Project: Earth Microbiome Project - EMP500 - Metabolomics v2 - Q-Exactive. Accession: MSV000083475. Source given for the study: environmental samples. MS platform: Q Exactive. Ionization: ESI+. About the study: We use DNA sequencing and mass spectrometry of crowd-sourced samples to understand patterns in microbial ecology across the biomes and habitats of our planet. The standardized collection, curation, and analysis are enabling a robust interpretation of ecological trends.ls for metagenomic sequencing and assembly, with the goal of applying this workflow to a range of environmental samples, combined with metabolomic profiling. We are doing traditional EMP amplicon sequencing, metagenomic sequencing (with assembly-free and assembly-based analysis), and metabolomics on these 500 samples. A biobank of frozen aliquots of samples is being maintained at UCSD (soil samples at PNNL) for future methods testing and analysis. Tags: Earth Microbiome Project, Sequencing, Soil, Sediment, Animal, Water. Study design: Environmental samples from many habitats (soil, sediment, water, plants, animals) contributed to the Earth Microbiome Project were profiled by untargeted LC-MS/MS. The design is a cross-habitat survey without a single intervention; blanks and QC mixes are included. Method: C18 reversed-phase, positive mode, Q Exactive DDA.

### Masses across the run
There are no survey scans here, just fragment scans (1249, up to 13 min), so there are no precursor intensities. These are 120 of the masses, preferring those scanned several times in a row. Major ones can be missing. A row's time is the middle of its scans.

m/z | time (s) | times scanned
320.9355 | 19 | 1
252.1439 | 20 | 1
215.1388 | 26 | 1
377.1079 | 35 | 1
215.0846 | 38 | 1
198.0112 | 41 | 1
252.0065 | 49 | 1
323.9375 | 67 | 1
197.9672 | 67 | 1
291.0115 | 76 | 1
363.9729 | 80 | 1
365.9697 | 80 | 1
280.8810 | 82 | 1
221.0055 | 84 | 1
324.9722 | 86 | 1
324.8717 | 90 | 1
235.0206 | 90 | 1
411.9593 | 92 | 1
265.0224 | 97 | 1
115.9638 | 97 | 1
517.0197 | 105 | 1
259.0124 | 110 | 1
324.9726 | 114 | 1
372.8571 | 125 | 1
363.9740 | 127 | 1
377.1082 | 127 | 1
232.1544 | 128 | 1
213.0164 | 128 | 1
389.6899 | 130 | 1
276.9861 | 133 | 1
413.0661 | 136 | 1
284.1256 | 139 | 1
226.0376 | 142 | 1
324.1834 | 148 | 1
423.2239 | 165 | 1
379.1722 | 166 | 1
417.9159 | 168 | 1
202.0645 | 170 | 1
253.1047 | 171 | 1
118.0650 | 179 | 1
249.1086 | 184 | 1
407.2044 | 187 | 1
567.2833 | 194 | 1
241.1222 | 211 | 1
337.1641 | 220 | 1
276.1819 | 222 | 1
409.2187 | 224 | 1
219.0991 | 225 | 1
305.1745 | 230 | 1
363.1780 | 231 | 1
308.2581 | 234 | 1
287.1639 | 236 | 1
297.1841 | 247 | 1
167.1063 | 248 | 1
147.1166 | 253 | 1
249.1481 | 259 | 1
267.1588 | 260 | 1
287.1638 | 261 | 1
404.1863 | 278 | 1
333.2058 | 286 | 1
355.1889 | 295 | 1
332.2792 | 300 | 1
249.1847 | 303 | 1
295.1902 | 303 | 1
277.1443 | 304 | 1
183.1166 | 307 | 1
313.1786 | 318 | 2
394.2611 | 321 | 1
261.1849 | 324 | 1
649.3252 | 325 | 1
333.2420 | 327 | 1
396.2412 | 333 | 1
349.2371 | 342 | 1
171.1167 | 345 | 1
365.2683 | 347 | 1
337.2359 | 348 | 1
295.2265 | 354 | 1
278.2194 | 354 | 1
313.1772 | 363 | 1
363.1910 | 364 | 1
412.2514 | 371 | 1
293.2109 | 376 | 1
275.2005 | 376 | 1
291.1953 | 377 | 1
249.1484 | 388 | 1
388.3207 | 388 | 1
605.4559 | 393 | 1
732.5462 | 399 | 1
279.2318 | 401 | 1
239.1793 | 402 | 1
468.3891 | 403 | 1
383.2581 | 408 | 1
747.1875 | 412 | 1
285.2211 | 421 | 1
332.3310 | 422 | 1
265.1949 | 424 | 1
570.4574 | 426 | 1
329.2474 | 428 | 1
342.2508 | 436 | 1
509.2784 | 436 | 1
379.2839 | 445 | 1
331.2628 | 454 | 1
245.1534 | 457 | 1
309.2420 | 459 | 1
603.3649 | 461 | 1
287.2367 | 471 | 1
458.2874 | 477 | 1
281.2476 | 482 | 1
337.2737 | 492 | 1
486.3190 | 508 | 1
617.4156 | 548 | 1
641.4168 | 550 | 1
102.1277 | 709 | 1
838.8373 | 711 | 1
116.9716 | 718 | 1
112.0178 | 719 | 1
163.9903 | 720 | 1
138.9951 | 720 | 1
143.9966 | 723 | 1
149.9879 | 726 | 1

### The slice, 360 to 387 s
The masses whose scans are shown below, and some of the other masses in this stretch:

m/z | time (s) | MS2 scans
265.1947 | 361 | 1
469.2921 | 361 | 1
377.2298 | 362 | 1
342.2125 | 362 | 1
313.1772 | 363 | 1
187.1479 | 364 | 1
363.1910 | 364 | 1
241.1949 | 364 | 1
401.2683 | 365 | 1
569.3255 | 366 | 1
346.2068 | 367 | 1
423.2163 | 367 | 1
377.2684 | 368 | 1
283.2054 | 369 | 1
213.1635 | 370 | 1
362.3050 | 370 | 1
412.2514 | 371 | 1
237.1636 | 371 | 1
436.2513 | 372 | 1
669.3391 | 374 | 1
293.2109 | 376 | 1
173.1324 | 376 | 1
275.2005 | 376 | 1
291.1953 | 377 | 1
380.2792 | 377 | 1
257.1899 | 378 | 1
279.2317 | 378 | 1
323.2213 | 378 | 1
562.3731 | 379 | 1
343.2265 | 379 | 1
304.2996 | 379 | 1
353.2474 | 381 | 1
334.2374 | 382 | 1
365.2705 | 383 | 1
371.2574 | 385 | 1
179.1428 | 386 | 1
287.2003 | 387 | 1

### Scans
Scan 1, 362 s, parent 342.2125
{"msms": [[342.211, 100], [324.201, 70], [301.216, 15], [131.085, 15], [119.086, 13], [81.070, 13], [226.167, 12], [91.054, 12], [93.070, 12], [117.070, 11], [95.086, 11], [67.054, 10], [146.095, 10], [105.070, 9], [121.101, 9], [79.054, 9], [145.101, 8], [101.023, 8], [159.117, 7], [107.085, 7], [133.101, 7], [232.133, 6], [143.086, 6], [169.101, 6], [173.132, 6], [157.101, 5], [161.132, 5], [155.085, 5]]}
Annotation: Fragments: 324.201 C14H30NO7+, 131.085 C10H11+, 119.086 C9H11+. Formula C14H31NO8 ([M+H]+), rings plus double bonds: 0. No structure assigned.

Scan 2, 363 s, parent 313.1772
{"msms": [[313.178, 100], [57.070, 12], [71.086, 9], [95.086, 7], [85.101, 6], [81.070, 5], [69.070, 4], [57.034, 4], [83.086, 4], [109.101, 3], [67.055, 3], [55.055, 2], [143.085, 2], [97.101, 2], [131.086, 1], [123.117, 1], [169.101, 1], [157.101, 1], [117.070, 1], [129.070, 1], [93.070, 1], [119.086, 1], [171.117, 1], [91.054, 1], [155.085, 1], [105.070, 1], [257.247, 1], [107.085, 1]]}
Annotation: The ion is C18H26NaO3+. Another ion of the same compound would help confirm this. (p = 0.97)

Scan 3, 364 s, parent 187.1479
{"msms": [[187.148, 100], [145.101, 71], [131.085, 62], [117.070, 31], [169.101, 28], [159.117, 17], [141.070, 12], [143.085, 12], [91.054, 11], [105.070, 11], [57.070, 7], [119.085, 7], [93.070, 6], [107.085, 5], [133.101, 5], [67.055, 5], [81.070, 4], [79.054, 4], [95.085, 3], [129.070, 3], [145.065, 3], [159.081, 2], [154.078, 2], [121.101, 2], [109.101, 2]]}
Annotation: Fragments: 159.117 C12H15+, 131.085 C10H11+, 117.070 C9H9+. The ion is C14H19+. (p = 0.99)

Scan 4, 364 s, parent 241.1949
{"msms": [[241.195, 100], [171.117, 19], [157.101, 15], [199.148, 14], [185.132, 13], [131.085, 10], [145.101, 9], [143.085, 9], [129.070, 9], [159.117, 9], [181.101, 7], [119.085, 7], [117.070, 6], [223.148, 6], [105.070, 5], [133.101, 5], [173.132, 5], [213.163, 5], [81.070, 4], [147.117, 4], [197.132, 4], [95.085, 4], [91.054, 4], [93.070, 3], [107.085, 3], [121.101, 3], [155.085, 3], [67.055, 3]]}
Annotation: Assigned product ions: 199.148 C15H19+, 185.132 C14H17+, 171.117 C13H15+, 157.101 C12H13+. The ion is C18H25+. (p = 1.00)

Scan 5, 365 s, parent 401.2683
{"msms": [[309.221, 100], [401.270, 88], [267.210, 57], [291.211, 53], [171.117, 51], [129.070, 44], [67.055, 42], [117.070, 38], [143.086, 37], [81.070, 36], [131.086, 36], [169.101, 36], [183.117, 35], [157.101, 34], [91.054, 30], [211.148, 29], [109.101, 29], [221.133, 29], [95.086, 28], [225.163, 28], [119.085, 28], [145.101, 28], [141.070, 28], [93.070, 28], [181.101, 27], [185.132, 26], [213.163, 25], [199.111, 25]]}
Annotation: Assigned product ions: 309.221 C22H29O+, 267.210 C20H27+. The ion is C25H37O4+. (p = 1.00)

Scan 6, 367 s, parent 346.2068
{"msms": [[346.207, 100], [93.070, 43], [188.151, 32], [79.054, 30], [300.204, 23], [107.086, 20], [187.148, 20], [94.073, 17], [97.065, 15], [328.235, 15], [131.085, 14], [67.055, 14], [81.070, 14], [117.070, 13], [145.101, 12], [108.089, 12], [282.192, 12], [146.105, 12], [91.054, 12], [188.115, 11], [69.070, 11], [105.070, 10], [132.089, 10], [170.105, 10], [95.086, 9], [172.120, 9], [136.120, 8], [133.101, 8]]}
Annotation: C19H30NaO4+; most likely C19H30O4 as [M+Na]+. No structure assigned. What was isolated is the M+1 isotope of that ion. (p = 0.77)

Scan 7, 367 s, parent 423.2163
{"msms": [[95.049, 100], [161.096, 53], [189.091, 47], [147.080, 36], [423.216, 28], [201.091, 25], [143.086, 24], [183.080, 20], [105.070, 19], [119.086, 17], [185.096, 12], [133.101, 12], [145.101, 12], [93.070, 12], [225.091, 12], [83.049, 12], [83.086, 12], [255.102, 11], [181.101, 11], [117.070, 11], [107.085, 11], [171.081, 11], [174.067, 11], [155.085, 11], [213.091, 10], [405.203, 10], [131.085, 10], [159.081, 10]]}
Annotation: Fragments: 161.096 C11H13O+, 95.049 C6H7O+. The ion is C26H31O5+. (p = 1.00)

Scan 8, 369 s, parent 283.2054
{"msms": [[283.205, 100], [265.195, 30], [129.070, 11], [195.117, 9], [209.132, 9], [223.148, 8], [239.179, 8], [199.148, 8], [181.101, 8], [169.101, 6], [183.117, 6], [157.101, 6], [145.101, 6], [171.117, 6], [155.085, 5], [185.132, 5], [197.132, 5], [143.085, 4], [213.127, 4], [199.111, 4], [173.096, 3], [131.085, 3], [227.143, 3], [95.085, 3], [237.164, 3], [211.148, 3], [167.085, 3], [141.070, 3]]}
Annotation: Fragment formulas: 265.195 C20H25+, 239.179 C18H23+, 223.148 C17H19+, 209.132 C16H17+, 195.117 C15H15+, 129.070 C10H9+. The ion is C20H27O+. (p = 0.99)

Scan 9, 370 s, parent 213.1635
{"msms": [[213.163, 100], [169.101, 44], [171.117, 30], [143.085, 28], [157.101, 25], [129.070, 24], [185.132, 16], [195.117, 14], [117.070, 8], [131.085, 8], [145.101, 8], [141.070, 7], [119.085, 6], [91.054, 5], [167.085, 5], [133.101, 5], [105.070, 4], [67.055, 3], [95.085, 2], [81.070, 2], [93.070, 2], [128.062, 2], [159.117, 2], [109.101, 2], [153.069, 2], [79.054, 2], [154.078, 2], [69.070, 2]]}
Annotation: Fragment formulas: 171.117 C13H15+, 169.101 C13H13+, 143.085 C11H11+. The ion is C16H21+. (p = 1.00)

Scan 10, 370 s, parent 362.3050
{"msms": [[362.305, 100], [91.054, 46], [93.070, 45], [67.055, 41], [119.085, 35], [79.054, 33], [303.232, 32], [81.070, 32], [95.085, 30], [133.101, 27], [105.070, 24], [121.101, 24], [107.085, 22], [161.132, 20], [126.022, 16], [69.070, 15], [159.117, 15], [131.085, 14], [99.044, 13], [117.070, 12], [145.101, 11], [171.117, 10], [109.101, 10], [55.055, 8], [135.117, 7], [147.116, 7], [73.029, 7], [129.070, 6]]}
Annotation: Fragment formulas: 119.085 C9H11+, 93.070 C7H9+, 91.054 C7H7+, 67.055 C5H7+. C23H40NO2+; most likely C23H40NO2 as [M]+. No structure assigned. (p = 0.95)

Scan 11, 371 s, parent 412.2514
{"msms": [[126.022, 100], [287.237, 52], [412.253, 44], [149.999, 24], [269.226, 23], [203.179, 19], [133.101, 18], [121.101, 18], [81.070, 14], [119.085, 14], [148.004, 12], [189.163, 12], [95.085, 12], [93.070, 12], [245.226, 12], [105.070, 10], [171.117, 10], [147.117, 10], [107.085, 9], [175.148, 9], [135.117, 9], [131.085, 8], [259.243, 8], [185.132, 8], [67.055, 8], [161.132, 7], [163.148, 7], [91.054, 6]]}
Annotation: Assigned ions: 287.237 C20H31O+, 269.226 C20H29+, 126.022 C2H8NO3S+. Lipid FA 20:4 amide of taurine (C22H37NO4S, [M+H]+), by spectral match.

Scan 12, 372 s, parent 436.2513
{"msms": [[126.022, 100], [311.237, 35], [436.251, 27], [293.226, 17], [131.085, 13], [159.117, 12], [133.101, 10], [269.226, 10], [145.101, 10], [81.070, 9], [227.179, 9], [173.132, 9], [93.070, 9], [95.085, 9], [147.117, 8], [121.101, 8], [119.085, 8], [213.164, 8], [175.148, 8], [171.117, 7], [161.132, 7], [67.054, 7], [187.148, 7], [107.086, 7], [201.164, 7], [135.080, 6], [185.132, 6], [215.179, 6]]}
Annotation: Fragments: 311.237 C22H31O+, 293.226 C22H29+, 126.022 C2H8NO3S+. FA 22:6 amide of taurine, C24H37NO4S, [M+H]+ (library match).

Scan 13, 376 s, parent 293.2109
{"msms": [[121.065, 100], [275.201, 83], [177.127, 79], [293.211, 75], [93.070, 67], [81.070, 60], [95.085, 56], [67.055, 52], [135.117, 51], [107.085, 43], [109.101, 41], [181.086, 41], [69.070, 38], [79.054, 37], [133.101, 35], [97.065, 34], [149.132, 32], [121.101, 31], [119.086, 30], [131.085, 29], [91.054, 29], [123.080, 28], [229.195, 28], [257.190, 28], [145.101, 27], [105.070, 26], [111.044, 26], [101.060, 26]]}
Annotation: The ion is C18H29O3+. (p = 1.00)

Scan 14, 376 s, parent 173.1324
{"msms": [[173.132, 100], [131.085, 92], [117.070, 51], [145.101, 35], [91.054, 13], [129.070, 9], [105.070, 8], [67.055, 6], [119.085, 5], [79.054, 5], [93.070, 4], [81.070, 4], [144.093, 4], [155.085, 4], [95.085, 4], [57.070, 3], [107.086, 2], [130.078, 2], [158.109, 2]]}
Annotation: Peaks explained: 131.085 C10H11+, 129.070 C10H9+, 117.070 C9H9+, 105.070 C8H9+, 91.054 C7H7+, 67.055 C5H7+. The ion is C13H17+. (p = 0.99)

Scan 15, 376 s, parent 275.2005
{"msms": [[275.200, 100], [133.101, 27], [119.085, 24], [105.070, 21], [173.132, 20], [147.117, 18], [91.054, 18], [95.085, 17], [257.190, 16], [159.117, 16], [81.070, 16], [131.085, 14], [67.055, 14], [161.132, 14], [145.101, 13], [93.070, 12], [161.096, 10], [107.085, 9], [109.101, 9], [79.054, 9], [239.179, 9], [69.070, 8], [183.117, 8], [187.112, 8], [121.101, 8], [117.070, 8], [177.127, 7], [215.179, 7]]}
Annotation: Peaks explained: 133.101 C10H13+, 119.085 C9H11+. The ion is C18H27O2+. (p = 1.00)

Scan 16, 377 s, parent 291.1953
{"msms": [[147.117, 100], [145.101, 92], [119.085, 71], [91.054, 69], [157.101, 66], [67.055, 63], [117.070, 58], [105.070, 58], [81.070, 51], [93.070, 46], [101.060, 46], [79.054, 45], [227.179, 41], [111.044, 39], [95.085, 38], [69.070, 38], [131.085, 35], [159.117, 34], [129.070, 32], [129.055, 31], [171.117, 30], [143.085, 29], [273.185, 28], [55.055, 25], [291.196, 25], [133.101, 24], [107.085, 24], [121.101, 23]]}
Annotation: Fragments: 147.117 C11H15+, 119.085 C9H11+. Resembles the [M+H-H2O]+ spectrum of FA 18:4;O (m/z 275.2006); the precursor differs by +O. That gives C18H27O3+. The link is tentative.

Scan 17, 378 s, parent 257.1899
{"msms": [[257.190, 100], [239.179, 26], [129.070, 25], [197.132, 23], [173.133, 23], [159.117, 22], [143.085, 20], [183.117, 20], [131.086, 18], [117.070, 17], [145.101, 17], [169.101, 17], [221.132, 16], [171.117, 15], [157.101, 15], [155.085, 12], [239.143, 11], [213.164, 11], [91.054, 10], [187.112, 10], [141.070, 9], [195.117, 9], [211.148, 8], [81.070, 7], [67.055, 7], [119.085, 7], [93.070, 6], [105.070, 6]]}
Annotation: Assigned ions: 239.179 C18H23+, 197.132 C15H17+, 173.133 C13H17+, 159.117 C12H15+, 143.085 C11H11+, 129.070 C10H9+. The ion is C18H25O+. (p = 1.00)

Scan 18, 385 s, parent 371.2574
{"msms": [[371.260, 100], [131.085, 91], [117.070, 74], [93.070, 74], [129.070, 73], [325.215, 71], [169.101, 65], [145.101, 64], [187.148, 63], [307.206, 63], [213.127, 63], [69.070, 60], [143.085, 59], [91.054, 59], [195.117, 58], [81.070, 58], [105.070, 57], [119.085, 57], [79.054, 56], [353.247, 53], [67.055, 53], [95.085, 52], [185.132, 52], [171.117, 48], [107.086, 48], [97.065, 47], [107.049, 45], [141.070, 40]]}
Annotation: Peaks explained: 131.085 C10H11+, 117.070 C9H9+, 93.070 C7H9+. Tentatively the lipid FA 22:6;O2 ethyl ester (C24H36O4, [M+H-H2O]+). (p = 0.56)

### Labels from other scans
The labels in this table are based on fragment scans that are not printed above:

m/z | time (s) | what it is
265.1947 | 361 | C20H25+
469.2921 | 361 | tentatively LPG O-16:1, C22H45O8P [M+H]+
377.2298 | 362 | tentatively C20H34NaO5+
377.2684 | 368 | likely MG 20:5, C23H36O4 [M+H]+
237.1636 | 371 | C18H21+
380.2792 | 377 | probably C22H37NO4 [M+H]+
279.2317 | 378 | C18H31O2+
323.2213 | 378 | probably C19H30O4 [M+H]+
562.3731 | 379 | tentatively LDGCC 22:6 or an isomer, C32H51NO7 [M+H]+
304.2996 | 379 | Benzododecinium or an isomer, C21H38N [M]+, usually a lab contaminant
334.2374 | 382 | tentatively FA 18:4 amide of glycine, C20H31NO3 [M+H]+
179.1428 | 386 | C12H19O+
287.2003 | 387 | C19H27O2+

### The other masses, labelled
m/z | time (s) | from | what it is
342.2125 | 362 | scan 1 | probably C14H31NO8 [M+H]+
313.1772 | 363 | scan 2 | probably C18H26NaO3+
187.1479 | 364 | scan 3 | C14H19+
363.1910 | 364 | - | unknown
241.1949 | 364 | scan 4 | C18H25+
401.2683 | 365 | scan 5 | C25H37O4+
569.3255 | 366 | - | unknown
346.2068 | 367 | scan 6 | perhaps an isotope peak of C19H30NaO4+
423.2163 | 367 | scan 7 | C26H31O5+
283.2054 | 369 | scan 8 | C20H27O+
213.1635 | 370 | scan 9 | C16H21+
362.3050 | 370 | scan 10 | probably C23H40NO2 [M]+
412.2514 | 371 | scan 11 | putatively FA 20:4 amide of taurine, C22H37NO4S [M+H]+
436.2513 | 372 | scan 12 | putatively FA 22:6 amide of taurine, C24H37NO4S [M+H]+
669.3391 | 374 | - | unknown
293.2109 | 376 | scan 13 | C18H29O3+
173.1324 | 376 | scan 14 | C13H17+
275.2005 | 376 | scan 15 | C18H27O2+
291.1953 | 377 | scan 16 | C18H27O3+
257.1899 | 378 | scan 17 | C18H25O+
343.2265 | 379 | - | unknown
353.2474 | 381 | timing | probably [M+H-2H2O]+ of the molecule that gives 371.2574 (tentatively FA 22:6;O2 ethyl ester)
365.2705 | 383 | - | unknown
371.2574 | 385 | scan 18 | tentatively FA 22:6;O2 ethyl ester, C24H36O4 [M+H-H2O]+

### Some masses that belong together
- At 385 s, 2 masses probably come from one molecule, tentatively FA 22:6;O2 ethyl ester (C24H36O4): 371.2574 [M+H-H2O]+ and 353.2474 [M+H-2H2O]+.